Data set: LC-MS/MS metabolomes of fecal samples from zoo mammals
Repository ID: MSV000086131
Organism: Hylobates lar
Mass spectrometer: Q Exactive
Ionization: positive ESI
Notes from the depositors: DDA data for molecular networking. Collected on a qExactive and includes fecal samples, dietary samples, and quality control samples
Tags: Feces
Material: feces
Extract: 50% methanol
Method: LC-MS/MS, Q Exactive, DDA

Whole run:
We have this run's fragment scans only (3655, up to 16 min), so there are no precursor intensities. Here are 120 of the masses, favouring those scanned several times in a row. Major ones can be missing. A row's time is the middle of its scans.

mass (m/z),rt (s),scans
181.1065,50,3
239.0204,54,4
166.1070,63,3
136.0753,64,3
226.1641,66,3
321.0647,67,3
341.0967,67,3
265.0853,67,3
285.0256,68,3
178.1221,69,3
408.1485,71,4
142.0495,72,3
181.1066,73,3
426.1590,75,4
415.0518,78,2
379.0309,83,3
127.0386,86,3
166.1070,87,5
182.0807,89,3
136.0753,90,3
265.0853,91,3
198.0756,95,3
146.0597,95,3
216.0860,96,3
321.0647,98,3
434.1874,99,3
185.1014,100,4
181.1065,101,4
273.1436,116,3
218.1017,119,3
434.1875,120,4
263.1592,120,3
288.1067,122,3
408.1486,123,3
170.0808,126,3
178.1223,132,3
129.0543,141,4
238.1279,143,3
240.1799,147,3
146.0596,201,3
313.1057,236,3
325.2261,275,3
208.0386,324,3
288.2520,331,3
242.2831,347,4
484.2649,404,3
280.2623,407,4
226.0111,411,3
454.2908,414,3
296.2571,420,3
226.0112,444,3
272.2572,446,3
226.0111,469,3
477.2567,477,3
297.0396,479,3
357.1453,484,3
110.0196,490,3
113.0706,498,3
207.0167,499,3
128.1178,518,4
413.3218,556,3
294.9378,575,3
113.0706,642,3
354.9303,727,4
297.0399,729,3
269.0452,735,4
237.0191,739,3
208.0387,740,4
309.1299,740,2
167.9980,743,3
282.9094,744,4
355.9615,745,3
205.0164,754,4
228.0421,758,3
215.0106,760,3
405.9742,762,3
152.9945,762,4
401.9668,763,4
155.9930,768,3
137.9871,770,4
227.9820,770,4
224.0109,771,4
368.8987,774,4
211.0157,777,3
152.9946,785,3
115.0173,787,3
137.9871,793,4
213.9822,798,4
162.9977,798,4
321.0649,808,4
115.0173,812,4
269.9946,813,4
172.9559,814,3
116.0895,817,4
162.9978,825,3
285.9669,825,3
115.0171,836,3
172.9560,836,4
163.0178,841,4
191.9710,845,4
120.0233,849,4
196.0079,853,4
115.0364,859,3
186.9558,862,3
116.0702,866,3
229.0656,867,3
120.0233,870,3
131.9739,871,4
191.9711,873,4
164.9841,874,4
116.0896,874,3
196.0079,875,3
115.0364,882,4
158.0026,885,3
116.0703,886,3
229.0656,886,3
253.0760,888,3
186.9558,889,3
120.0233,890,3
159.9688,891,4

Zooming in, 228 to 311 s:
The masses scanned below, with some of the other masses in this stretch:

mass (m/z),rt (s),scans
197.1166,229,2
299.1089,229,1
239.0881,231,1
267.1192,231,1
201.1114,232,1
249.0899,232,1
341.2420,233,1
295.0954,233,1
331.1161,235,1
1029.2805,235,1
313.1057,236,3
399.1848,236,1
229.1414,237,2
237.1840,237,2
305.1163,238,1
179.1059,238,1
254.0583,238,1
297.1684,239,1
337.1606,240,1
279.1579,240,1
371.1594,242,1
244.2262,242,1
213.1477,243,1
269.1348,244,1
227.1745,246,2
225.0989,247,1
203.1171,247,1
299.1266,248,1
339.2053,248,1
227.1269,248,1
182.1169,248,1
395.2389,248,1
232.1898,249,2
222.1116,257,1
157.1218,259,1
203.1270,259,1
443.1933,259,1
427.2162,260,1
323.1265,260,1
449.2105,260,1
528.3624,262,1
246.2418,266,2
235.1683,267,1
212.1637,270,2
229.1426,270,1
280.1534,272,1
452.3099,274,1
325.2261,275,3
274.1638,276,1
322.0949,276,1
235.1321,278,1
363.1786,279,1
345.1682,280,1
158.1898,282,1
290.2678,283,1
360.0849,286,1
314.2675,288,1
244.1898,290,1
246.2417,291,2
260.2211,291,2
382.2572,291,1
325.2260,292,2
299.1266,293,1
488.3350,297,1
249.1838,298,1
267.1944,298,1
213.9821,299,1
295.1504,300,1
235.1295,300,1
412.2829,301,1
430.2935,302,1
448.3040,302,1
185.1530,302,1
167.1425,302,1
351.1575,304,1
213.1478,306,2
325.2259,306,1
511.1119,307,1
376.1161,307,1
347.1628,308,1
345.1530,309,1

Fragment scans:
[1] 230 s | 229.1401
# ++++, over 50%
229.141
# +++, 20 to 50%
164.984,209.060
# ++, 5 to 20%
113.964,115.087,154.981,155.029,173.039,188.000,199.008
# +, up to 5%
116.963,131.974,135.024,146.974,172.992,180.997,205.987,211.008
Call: Ion formula probably C10H22NaO4+. This ion alone may not settle the call.

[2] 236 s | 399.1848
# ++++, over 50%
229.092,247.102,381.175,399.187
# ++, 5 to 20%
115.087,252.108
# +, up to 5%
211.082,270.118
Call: Losses from the precursor: H2O to 381.175. By mass alone: 115.087 C5H11N2O+.

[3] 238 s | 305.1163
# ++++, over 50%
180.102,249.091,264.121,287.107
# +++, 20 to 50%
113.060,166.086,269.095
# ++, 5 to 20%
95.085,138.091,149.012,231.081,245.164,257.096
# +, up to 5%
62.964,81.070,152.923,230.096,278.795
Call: Losses from the precursor: H2O to 287.107. By mass alone: 138.091 C8H12NO+, 113.060 C6H9O2+, 95.085 C7H11+. Formula candidates: C12H21N2O5S+, score 0.38.

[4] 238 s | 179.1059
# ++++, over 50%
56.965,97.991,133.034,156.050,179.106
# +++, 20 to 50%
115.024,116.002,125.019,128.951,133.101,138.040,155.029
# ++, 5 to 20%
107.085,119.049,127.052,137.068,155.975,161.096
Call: C11H15O2+; most likely C11H14O2 as [M+H]+. No structure assigned. Much of the strong signal is not assigned to this ion.

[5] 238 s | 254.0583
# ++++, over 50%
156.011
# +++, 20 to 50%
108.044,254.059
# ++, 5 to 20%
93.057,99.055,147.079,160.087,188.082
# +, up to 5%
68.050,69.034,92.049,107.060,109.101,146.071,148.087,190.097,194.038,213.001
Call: C10H12N3O3S+; most likely C10H11N3O3S as [M+H]+. No structure assigned. Likely class: Benzene and substituted derivatives.
Annotated peaks: m/z 254.059 C10H12N3O3S+ (precursor); m/z 188.082 C10H10N3O+ (loss of H2O2S); m/z 160.087 C9H10N3+ (loss of CH2O3S); m/z 156.011 C6H6NO2S+ (loss of C4H6N2O); m/z 147.079 C8H9N3+•; m/z 108.044 C6H6NO+ (loss of C4H6N2O2S); m/z 99.055 C4H7N2O+ (loss of C6H5NO2S); m/z 93.057 C6H7N+•; m/z 92.049 C6H6N+ (loss of C4H6N2O3S)

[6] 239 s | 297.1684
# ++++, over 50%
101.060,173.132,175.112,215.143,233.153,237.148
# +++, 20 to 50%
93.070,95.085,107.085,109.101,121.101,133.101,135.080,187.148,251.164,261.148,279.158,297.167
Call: The ion is C16H25O5+.
Annotated peaks: m/z 297.167 C16H25O5+ (precursor); m/z 279.158 C16H23O4+ (loss of H2O); m/z 261.148 C16H21O3+ (loss of 2 H2O); m/z 251.164 C15H23O3+ (loss of CH2O2); m/z 237.148 C14H21O3+ (loss of C2H4O2); m/z 233.153 C15H21O2+ (loss of CH2O2 + H2O); m/z 215.143 C15H19O+; m/z 187.148 C14H19+ (loss of C2H6O5); m/z 175.112 C12H15O+ (loss of C4H10O4); m/z 173.132 C13H17+ (loss of C3H8O5); m/z 135.080 C9H11O+ (loss of C7H14O4); m/z 133.101 C10H13+ (loss of C6H12O5); m/z 121.101 C9H13+ (loss of C7H12O5); m/z 109.101 C8H13+ (loss of C8H12O5); m/z 107.085 C8H11+ (loss of C8H14O5); m/z 101.060 C5H9O2+ (loss of C11H16O3); m/z 95.085 C7H11+; m/z 93.070 C7H9+

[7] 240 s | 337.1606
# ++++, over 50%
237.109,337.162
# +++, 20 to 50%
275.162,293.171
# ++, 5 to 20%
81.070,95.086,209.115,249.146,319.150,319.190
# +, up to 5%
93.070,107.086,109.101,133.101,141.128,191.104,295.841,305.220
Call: C16H26NaO6+; most likely C16H26O6 as [M+Na]+. No structure assigned.
Annotated peaks: m/z 337.162 C16H26NaO6+ (precursor); m/z 319.150 C16H24NaO5+ (loss of H2O); m/z 293.171 C15H26NaO4+ (loss of CO2); m/z 275.162 C15H24NaO3+ (loss of CH2O3); m/z 249.146 C13H22NaO3+ (loss of C3H4O3); m/z 237.109 C11H18NaO4+ (loss of C5H8O2); m/z 209.115 C10H18NaO3+ (loss of C6H8O3); m/z 191.104 C10H16NaO2+ (loss of C6H10O4); m/z 141.128 C9H17O+ (loss of C7H9NaO5); m/z 133.101 C10H13+; m/z 109.101 C8H13+; m/z 107.086 C8H11+; m/z 95.086 C7H11+; m/z 93.070 C7H9+; m/z 81.070 C6H9+

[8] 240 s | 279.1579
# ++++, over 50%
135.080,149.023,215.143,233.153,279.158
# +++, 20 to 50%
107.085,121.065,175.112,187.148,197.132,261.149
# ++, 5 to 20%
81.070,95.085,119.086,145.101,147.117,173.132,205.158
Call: Level 3: related to the [M+H]+ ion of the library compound, CC(C(=O)O)=C1CCC2(C)CCC(O)C(C)C2C1=O, with +C (+12.0000 Da). Ion C16H23O4+, neutral C16H22O4. The scaffold is a hypothesis.
Annotated peaks: m/z 279.158 C16H23O4+ (precursor); m/z 261.149 C16H21O3+ (loss of H2O); m/z 233.153 C15H21O2+ (loss of CH2O2); m/z 215.143 C15H19O+ (loss of CH2O2 + H2O); m/z 205.158 C14H21O+ (loss of C2H2O3); m/z 197.132 C15H17+; m/z 187.148 C14H19+ (loss of C2H4O4); m/z 175.112 C12H15O+ (loss of C4H8O3); m/z 173.132 C13H17+ (loss of C3H6O4); m/z 147.117 C11H15+ (loss of C5H8O4); m/z 145.101 C11H13+ (loss of C5H10O4); m/z 135.080 C9H11O+ (loss of C7H12O3); m/z 121.065 C8H9O+ (loss of C8H14O3); m/z 119.086 C9H11+ (loss of C7H12O4); m/z 107.085 C8H11+ (loss of C8H12O4); m/z 95.085 C7H11+ (loss of C9H12O4); m/z 81.070 C6H9+ (loss of C10H14O4)

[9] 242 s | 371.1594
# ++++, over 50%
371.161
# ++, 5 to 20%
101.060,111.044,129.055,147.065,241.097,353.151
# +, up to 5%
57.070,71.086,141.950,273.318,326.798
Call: By mass alone: 129.055 C6H9O3+, 111.044 C6H7O2+, 101.060 C5H9O2+, 71.086 C5H11+, 57.070 C4H9+.

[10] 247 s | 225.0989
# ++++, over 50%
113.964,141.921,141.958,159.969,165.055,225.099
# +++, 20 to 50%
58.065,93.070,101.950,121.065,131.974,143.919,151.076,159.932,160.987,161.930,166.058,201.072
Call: The ion is C12H14N2NaO+. This ion alone may not settle the call. Much of the strong signal is not assigned to this ion.

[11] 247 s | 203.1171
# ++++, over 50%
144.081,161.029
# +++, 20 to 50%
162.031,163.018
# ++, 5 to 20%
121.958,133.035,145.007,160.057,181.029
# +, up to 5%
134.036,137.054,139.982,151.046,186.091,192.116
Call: [M+H]+ of C12H14N2O; a weak lead is N-Acetyltryptamine, CC(=O)NCCc1c[nH]c2ccccc12 or something close to it. Much of the strong signal is not assigned to this ion.

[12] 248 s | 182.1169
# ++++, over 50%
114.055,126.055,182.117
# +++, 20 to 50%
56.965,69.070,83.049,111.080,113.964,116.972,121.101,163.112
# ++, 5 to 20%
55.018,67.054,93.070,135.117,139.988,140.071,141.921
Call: The ion is C10H16NO2+.
Annotated peaks: m/z 182.117 C10H16NO2+ (precursor); m/z 140.071 C7H10NO2+ (loss of C3H6); m/z 126.055 C6H8NO2+ (loss of C4H8); m/z 121.101 C9H13+ (loss of CH3NO2); m/z 114.055 C5H8NO2+ (loss of C5H8); m/z 111.080 C7H11O+ (loss of C3H5NO); m/z 93.070 C7H9+ (loss of C3H7NO2); m/z 83.049 C5H7O+ (loss of C5H9NO); m/z 69.070 C5H9+ (loss of C5H7NO2); m/z 67.054 C5H7+ (loss of C5H9NO2); m/z 55.018 C3H3O+ (loss of C7H13NO)
Ranked candidates for C10H15NO2 [M+H]+: Hexapropymate, C#CCC1(OC(N)=O)CCCCC1, p=21%; 1-(3-methylcyclobutyl)piperidine-2,4-dione, CC1CC(N2CCC(=O)CC2=O)C1, p=4%; none of these, p=75%

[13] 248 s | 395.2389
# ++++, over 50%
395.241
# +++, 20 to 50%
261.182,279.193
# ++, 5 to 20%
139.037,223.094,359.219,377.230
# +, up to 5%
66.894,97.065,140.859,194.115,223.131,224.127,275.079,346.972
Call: C20H36NaO6+; most likely C20H36O6 as [M+Na]+. No structure assigned.
Annotated peaks: m/z 395.241 C20H36NaO6+ (precursor); m/z 377.230 C20H34NaO5+ (loss of H2O); m/z 279.193 C15H28NaO3+ (loss of C5H8O3); m/z 261.182 C15H26NaO2+ (loss of C5H10O4); m/z 223.131 C11H20NaO3+ (loss of C9H16O3); m/z 223.094 C10H16NaO4+ (loss of C10H20O2); m/z 139.037 C5H8NaO3+

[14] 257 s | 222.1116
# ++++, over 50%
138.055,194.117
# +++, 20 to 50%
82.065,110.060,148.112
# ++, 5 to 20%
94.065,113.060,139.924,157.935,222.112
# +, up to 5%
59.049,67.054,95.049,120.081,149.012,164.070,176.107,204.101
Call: C12H16NO3+; most likely C12H15NO3 as [M+H]+. No structure assigned.
Annotated peaks: m/z 222.112 C12H16NO3+ (precursor); m/z 204.101 C12H14NO2+ (loss of H2O); m/z 194.117 C11H16NO2+ (loss of CO); m/z 176.107 C11H14NO+ (loss of CH2O2); m/z 148.112 C10H14N+ (loss of C2H2O3); m/z 138.055 C7H8NO2+ (loss of C5H8O); m/z 113.060 C6H9O2+ (loss of C6H7NO); m/z 110.060 C6H8NO+ (loss of C6H8O2); m/z 95.049 C6H7O+ (loss of C6H9NO2); m/z 94.065 C6H8N+ (loss of C6H8O3); m/z 82.065 C5H8N+ (loss of C7H8O3)
Ranked candidates for C12H15NO3 [M+H]+: CCC(C)C1C(=O)OCc2ccc(C=O)n21, p=42%; Cc1ccc(C=O)n1C1C(=O)OC(C)C1C (in silico), p=3%; none of these, p=55%

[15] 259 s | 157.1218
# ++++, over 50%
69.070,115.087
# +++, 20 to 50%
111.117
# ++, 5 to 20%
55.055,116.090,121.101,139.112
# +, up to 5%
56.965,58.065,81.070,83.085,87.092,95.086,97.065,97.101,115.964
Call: C9H17O2+; most likely C9H16O2 as [M+H]+. No structure assigned. Likely class: Lactones.
Annotated peaks: m/z 139.112 C9H15O+ (loss of H2O); m/z 121.101 C9H13+ (loss of 2 H2O); m/z 111.117 C8H15+ (loss of CH2O2); m/z 97.065 C6H9O+ (loss of C3H8O); m/z 69.070 C5H9+ (loss of C4H8O2); m/z 55.055 C4H7+ (loss of C5H10O2)

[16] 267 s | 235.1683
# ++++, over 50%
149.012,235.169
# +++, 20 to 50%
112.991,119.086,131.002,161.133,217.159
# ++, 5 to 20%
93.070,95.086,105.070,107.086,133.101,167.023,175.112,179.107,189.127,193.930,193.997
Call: C15H23O2+; most likely C15H22O2 as [M+H]+. No structure assigned.
Annotated peaks: m/z 235.169 C15H23O2+ (precursor); m/z 217.159 C15H21O+ (loss of H2O); m/z 189.127 C13H17O+ (loss of C2H6O); m/z 179.107 C11H15O2+ (loss of C4H8); m/z 175.112 C12H15O+ (loss of C3H8O); m/z 161.133 C12H17+ (loss of C3H6O2); m/z 133.101 C10H13+ (loss of C5H10O2); m/z 119.086 C9H11+ (loss of C6H12O2); m/z 107.086 C8H11+ (loss of C7H12O2); m/z 105.070 C8H9+ (loss of C7H14O2); m/z 95.086 C7H11+ (loss of C8H12O2); m/z 93.070 C7H9+ (loss of C8H14O2)

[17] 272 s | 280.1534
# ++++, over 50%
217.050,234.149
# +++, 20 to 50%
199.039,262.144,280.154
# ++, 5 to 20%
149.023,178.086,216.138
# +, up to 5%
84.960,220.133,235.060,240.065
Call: The ion is C15H22NO4+.
Annotated peaks: m/z 280.154 C15H22NO4+ (precursor); m/z 262.144 C15H20NO3+ (loss of H2O); m/z 234.149 C14H20NO2+ (loss of CH2O2); m/z 216.138 C14H18NO+ (loss of CH2O2 + H2O); m/z 178.086 C10H12NO2+ (loss of C5H10O2); m/z 149.023 C8H5O3+ (loss of C7H17NO)

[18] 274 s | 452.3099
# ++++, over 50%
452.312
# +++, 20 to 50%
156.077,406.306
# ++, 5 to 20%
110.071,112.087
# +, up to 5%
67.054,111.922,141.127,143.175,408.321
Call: C24H42N3O5+; most likely C24H41N3O5 as [M+H]+. No structure assigned. Likely class: Carboxylic acids and derivatives.
Annotated peaks: m/z 452.312 C24H42N3O5+ (precursor); m/z 408.321 C23H42N3O3+ (loss of CO2); m/z 406.306 C23H40N3O3+ (loss of CH2O2); m/z 156.077 C6H10N3O2+; m/z 141.127 C9H17O+; m/z 112.087 C5H10N3+; m/z 110.071 C5H8N3+
Ranked candidates for C24H41N3O5 [M+H]+: O=C(O)CCCCCCCCCCCCCCCCC(=O)NC(Cc1cnc[nH]1)C(=O)O (in silico), p=12%; O=C(CCCCCCCC1OC1CCCCCCCCO)NC(Cc1cnc[nH]1)C(=O)O (in silico), p=4%; none of these, p=84%

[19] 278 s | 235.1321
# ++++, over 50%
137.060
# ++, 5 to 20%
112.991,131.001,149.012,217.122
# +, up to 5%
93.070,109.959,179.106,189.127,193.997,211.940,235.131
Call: Ion formula probably C14H19O3+. This ion alone may not settle the call.
Annotated peaks: m/z 235.131 C14H19O3+ (precursor); m/z 217.122 C14H17O2+ (loss of H2O); m/z 179.106 C11H15O2+ (loss of C3H4O); m/z 137.060 C8H9O2+ (loss of C6H10O); m/z 93.070 C7H9+ (loss of C7H10O3)

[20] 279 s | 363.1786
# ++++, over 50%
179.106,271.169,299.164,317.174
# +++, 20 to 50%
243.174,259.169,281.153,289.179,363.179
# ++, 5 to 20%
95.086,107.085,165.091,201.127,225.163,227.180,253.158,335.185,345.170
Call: C20H27O6+; most likely C20H26O6 as [M+H]+. No structure assigned.
Annotated peaks: m/z 363.179 C20H27O6+ (precursor); m/z 345.170 C20H25O5+ (loss of H2O); m/z 335.185 C19H27O5+ (loss of CO); m/z 317.174 C19H25O4+ (loss of CH2O2); m/z 299.164 C19H23O3+ (loss of CH2O2 + H2O); m/z 289.179 C18H25O3+ (loss of C2H2O3); m/z 281.153 C19H21O2+; m/z 271.169 C18H23O2+ (loss of C2H4O4); m/z 259.169 C17H23O2+ (loss of C3H4O4); m/z 253.158 C18H21O+ (loss of C2H6O5); m/z 243.174 C17H23O+ (loss of C3H4O5); m/z 227.180 C17H23+ (loss of C3H4O6); m/z 225.163 C17H21+ (loss of C3H6O6); m/z 201.127 C14H17O+ (loss of C6H10O5); m/z 179.106 C11H15O2+ (loss of C9H12O4); m/z 165.091 C10H13O2+ (loss of C10H14O4); m/z 107.085 C8H11+; m/z 95.086 C7H11+

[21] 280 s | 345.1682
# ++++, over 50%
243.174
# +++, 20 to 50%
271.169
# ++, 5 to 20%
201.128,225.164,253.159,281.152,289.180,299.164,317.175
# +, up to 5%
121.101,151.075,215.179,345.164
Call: Appears at about the same time as scan 20, and together they fit one molecule, C20H26O6, as [M+H]+ there and [M+H-H2O]+ here. That would make the ion C20H25O5+.
Annotated peaks: m/z 317.175 C19H25O4+ (loss of CO); m/z 299.164 C19H23O3+ (loss of CH2O2); m/z 289.180 C18H25O3+ (loss of C2O2); m/z 271.169 C18H23O2+ (loss of C2H2O3); m/z 253.159 C18H21O+ (loss of C2H4O4); m/z 243.174 C17H23O+ (loss of C3H2O4); m/z 225.164 C17H21+ (loss of C3H4O5); m/z 201.128 C14H17O+ (loss of C6H8O4); m/z 151.075 C9H11O2+ (loss of C11H14O3); m/z 121.101 C9H13+

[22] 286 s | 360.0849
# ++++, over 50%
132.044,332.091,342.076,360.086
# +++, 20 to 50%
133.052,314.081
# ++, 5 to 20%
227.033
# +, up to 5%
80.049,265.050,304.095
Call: Ion formula probably C21H14NO5+.
Annotated peaks: m/z 360.086 C21H14NO5+ (precursor); m/z 342.076 C21H12NO4+ (loss of H2O); m/z 332.091 C20H14NO4+ (loss of CO); m/z 314.081 C20H12NO3+ (loss of CH2O2); m/z 265.050 C16H9O4+ (loss of C5H5NO); m/z 227.033 C13H7O4+ (loss of C8H7NO); m/z 133.052 C8H7NO+•; m/z 132.044 C8H6NO+

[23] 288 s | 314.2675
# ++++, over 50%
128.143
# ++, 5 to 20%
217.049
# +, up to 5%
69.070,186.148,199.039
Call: The ion is C18H36NO3+.
Annotated peaks: m/z 128.143 C8H18N+ (loss of C10H18O3)

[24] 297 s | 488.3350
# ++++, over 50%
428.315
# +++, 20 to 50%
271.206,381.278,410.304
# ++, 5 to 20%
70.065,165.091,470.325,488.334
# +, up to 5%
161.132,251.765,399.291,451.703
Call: The ion is C29H46NO5+. Likely class: Steroids and steroid derivatives.
Annotated peaks: m/z 488.334 C29H46NO5+ (precursor); m/z 470.325 C29H44NO4+ (loss of H2O); m/z 428.315 C27H42NO3+ (loss of C2H4O2); m/z 410.304 C27H40NO2+ (loss of C2H6O3); m/z 381.278 C26H37O2+ (loss of C3H9NO3); m/z 271.206 C19H27O+; m/z 165.091 C10H13O2+; m/z 70.065 C4H8N+

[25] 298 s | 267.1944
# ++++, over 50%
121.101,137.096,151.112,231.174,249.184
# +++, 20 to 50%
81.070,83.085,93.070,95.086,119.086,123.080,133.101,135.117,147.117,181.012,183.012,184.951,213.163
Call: The ion is C16H27O3+.
Annotated peaks: m/z 249.184 C16H25O2+ (loss of H2O); m/z 231.174 C16H23O+ (loss of 2 H2O); m/z 213.163 C16H21+ (loss of 3 H2O); m/z 151.112 C10H15O+ (loss of C6H12O2); m/z 147.117 C11H15+ (loss of C5H12O3); m/z 137.096 C9H13O+ (loss of C7H14O2); m/z 135.117 C10H15+ (loss of C6H12O3); m/z 133.101 C10H13+ (loss of C6H14O3); m/z 123.080 C8H11O+ (loss of C8H16O2); m/z 121.101 C9H13+ (loss of C7H14O3); m/z 119.086 C9H11+ (loss of C7H16O3); m/z 95.086 C7H11+ (loss of C9H16O3); m/z 93.070 C7H9+ (loss of C9H18O3); m/z 83.085 C6H11+ (loss of C10H16O3); m/z 81.070 C6H9+ (loss of C10H18O3)

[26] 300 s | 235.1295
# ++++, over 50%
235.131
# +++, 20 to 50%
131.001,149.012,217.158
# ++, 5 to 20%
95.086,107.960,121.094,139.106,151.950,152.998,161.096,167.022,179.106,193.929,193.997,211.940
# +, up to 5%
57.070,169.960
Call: Ion formula probably C12H20NaO3+. This spectrum alone may not be enough to confirm it.

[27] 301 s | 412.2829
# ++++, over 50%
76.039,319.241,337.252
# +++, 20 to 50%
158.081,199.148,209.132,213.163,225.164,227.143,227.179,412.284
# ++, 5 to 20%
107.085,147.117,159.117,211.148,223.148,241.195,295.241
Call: The ion is C26H38NO3+. Likely class: Steroids and steroid derivatives. Possibly formed in the source.
Annotated peaks: m/z 412.284 C26H38NO3+ (precursor); m/z 337.252 C24H33O+ (loss of C2H5NO2); m/z 319.241 C24H31+ (loss of C2H7NO3); m/z 295.241 C22H31+ (loss of C4H7NO3); m/z 241.195 C18H25+ (loss of C8H13NO3); m/z 227.179 C17H23+ (loss of C9H15NO3); m/z 227.143 C16H19O+ (loss of C10H19NO2); m/z 225.164 C17H21+ (loss of C9H17NO3); m/z 223.148 C17H19+ (loss of C9H19NO3); m/z 213.163 C16H21+ (loss of C10H17NO3); m/z 211.148 C16H19+; m/z 209.132 C16H17+; m/z 199.148 C15H19+; m/z 159.117 C12H15+; m/z 158.081 C7H12NO3+; m/z 147.117 C11H15+; m/z 107.085 C8H11+; m/z 76.039 C2H6NO2+

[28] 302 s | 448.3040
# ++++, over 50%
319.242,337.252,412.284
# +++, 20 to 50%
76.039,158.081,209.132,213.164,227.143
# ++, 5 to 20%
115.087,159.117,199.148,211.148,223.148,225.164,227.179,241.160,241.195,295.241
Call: glycocholic acid, C26H43NO6, [M+H-H2O]+, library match (level 2). SMILES CC(CCC(=O)NCC(=O)O)C1CCC2C3C(O)CC4CC(O)CCC4(C)C3CC(O)C12C. Class: Steroids and steroid derivatives.
Annotated peaks: m/z 412.284 C26H38NO3+ (loss of 2 H2O); m/z 337.252 C24H33O+; m/z 319.242 C24H31+; m/z 295.241 C22H31+ (loss of C4H11NO5); m/z 241.195 C18H25+; m/z 241.160 C17H21O+; m/z 227.179 C17H23+; m/z 227.143 C16H19O+; m/z 225.164 C17H21+; m/z 223.148 C17H19+; m/z 213.164 C16H21+; m/z 211.148 C16H19+; m/z 209.132 C16H17+; m/z 199.148 C15H19+; m/z 159.117 C12H15+; m/z 158.081 C7H12NO3+ from *C(C)CCC(=O)NCC(=O)O; m/z 76.039 C2H6NO2+

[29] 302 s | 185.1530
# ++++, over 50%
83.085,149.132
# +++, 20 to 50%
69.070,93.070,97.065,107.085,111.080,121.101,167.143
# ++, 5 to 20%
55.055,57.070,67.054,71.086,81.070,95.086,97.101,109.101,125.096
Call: [M+H]+ of C11H20O2; probably delta-Undecalactone, CCCCCCC1CCCC(=O)O1 or a near isomer. Likely class: Lactones.
Annotated peaks: m/z 167.143 C11H19O+ (loss of H2O); m/z 149.132 C11H17+ (loss of 2 H2O); m/z 125.096 C8H13O+ (loss of C3H8O); m/z 121.101 C9H13+; m/z 111.080 C7H11O+ (loss of C4H10O); m/z 109.101 C8H13+ (loss of C3H8O2); m/z 107.085 C8H11+; m/z 97.101 C7H13+ (loss of C4H8O2); m/z 97.065 C6H9O+ (loss of C5H12O); m/z 95.086 C7H11+ (loss of C4H10O2); m/z 93.070 C7H9+; m/z 83.085 C6H11+ (loss of C5H10O2); m/z 81.070 C6H9+ (loss of C5H12O2); m/z 71.086 C5H11+ (loss of C6H10O2); m/z 69.070 C5H9+ (loss of C6H12O2); m/z 67.054 C5H7+ (loss of C6H14O2); m/z 57.070 C4H9+ (loss of C7H12O2); m/z 55.055 C4H7+ (loss of C7H14O2)
Ranked candidates: delta-Undecalactone, CCCCCCC1CCCC(=O)O1 as [M+H]+, p=23%; 3S-hydroxy-undecanoic acid, CCCCCCCCC(O)CC(=O)O as [M+H-H2O]+, p=5%; gamma-Undecalactone, CCCCCCCC1CCC(=O)O1 as [M+H]+, p=5%; CCCCCCC1(C)CCC(=O)O1 as [M+H]+, p=4%; none of these, p=63%

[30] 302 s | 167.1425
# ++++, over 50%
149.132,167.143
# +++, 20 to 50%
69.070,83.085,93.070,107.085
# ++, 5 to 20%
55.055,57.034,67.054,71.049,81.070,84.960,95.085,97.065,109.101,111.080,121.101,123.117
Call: Appears at about the same time as scan 29, and together they fit one molecule, C11H20O2, as [M+H]+ there and [M+H-H2O]+ here. So this ion is probably C11H19O+.
Annotated peaks: m/z 167.143 C11H19O+ (precursor); m/z 149.132 C11H17+ (loss of H2O); m/z 123.117 C9H15+ (loss of C2H4O); m/z 121.101 C9H13+ (loss of C2H6O); m/z 111.080 C7H11O+ (loss of C4H8); m/z 109.101 C8H13+ (loss of C3H6O); m/z 107.085 C8H11+ (loss of C3H8O); m/z 97.065 C6H9O+ (loss of C5H10); m/z 95.085 C7H11+ (loss of C4H8O); m/z 93.070 C7H9+ (loss of C4H10O); m/z 83.085 C6H11+ (loss of C5H8O); m/z 81.070 C6H9+ (loss of C5H10O); m/z 71.049 C4H7O+ (loss of C7H12); m/z 69.070 C5H9+ (loss of C6H10O); m/z 67.054 C5H7+ (loss of C6H12O); m/z 57.034 C3H5O+ (loss of C8H14); m/z 55.055 C4H7+ (loss of C7H12O)

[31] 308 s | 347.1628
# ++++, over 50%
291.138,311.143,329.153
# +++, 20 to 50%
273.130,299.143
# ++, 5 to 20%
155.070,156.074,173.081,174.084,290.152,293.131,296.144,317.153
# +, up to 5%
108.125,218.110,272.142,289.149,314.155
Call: Losses from the precursor: H2O to 329.153, CH2O to 317.153, 2 H2O to 311.143. Formula candidates: C23H23O3+, score 0.94. If C23H23O3+: assigned ions: 329.153 C23H21O2+, 317.153 C22H21O2+, 311.143 C23H19O+, 299.143 C22H19O+, 293.131 C23H17+, 291.138 C20H19O2+, 155.070 C8H11O3+.

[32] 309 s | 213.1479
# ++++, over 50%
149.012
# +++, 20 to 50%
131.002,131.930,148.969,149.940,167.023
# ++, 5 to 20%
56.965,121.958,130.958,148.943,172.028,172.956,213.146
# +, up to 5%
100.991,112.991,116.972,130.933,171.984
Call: The ion is C12H21O3+. A better scan would help confirm this. Much of the strong signal is not assigned to this ion.

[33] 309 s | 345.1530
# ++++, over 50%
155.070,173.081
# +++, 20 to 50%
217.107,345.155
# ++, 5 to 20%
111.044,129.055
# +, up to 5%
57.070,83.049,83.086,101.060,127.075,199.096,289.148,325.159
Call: The ion is C16H25O8+.
Annotated peaks: m/z 345.155 C16H25O8+ (precursor); m/z 217.107 C10H17O5+ (loss of C6H8O3); m/z 173.081 C8H13O4+ (loss of C8H12O4); m/z 155.070 C8H11O3+ (loss of C8H14O5); m/z 129.055 C6H9O3+; m/z 127.075 C7H11O2+; m/z 111.044 C6H7O2+; m/z 83.049 C5H7O+

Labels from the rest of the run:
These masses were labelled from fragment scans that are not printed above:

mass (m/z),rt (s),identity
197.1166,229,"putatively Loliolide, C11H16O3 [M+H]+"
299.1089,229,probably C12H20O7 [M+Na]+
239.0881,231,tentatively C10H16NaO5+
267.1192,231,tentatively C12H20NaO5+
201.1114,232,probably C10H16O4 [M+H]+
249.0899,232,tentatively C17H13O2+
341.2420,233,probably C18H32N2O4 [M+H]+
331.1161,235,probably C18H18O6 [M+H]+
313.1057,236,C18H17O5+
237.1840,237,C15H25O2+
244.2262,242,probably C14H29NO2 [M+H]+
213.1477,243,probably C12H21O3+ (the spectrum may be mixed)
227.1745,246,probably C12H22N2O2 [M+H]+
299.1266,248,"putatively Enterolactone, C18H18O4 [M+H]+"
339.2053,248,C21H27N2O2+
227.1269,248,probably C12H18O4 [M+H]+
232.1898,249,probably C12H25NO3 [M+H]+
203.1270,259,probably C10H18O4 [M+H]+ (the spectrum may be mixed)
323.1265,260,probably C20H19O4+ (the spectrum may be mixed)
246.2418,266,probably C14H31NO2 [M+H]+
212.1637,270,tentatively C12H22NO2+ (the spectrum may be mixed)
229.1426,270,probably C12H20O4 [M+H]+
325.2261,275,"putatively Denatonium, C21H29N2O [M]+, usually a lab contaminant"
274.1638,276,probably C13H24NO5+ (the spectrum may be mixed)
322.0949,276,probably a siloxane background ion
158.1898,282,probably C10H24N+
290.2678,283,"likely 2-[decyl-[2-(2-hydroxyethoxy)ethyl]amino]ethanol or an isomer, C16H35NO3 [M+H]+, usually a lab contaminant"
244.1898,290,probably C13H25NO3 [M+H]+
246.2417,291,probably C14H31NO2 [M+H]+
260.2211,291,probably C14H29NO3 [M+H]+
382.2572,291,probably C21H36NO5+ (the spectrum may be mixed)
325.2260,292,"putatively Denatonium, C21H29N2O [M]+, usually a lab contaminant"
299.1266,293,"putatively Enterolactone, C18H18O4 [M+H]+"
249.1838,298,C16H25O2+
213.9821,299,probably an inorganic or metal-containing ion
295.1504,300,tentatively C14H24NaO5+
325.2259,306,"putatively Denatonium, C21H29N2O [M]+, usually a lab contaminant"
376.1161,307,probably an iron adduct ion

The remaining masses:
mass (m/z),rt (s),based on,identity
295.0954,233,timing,probably [M+H-2H2O]+ of the molecule that gives 331.1161 (C18H18O6)
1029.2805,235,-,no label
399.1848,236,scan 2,no label
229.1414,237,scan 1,tentatively C10H22NaO4+
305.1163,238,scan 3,no label
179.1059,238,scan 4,probably C11H14O2 [M+H]+ (the spectrum may be mixed)
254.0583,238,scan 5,probably C10H11N3O3S [M+H]+
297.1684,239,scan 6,C16H25O5+
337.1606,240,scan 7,probably C16H26O6 [M+Na]+
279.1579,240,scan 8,probably C16H22O4 [M+H]+
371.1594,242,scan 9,no label
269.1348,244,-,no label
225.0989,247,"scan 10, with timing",probably [M+Na]+ of the molecule that gives 203.1171 (tentatively N-Acetyltryptamine or an isomer)
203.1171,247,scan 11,"tentatively N-Acetyltryptamine or an isomer, C12H14N2O [M+H]+ (the spectrum may be mixed)"
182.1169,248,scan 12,C10H16NO2+
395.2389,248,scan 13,probably C20H36O6 [M+Na]+
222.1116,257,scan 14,probably C12H15NO3 [M+H]+
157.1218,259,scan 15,probably C9H16O2 [M+H]+
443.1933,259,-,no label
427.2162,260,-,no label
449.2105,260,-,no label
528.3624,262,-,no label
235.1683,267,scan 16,probably C15H22O2 [M+H]+
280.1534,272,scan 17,C15H22NO4+
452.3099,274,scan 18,probably C24H41N3O5 [M+H]+
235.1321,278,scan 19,tentatively C14H19O3+
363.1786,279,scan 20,probably C20H26O6 [M+H]+
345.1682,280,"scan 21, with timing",probably [M+H-H2O]+ of the molecule that gives 363.1786 (C20H26O6)
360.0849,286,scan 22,tentatively C21H14NO5+
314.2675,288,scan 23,C18H36NO3+
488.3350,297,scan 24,C29H46NO5+
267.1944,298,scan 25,C16H27O3+
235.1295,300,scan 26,tentatively C12H20NaO3+
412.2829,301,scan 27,C26H38NO3+
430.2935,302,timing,probably [M+H-2H2O]+ of the molecule that gives 448.3040 (putatively glycocholic acid)
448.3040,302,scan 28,"putatively glycocholic acid, C26H43NO6 [M+H-H2O]+"
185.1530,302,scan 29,"likely delta-Undecalactone or an isomer, C11H20O2 [M+H]+"
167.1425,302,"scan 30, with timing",probably [M+H-H2O]+ of the molecule that gives 185.1530 (likely delta-Undecalactone or an isomer)
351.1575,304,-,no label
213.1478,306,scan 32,probably C12H21O3+ (the spectrum may be mixed)
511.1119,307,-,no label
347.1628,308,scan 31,no label
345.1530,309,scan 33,C16H25O8+

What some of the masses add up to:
- At 235 s, 2 masses probably come from one molecule, C18H18O6: 331.1161 [M+H]+ and 295.0954 [M+H-2H2O]+.
- At 247 s, 2 masses probably come from one molecule, tentatively N-Acetyltryptamine or an isomer (C12H14N2O): 203.1171 [M+H]+ and 225.0989 [M+Na]+.
- At 279 s, 2 masses probably come from one molecule, C20H26O6: 363.1786 [M+H]+ and 345.1682 [M+H-H2O]+.
- At 302 s, 2 masses probably come from one molecule, putatively glycocholic acid (C26H43NO6): 448.3040 [M+H-H2O]+ and 430.2935 [M+H-2H2O]+.
- At 302 s, 2 masses probably come from one molecule, likely delta-Undecalactone or an isomer (C11H20O2): 185.1530 [M+H]+ and 167.1425 [M+H-H2O]+.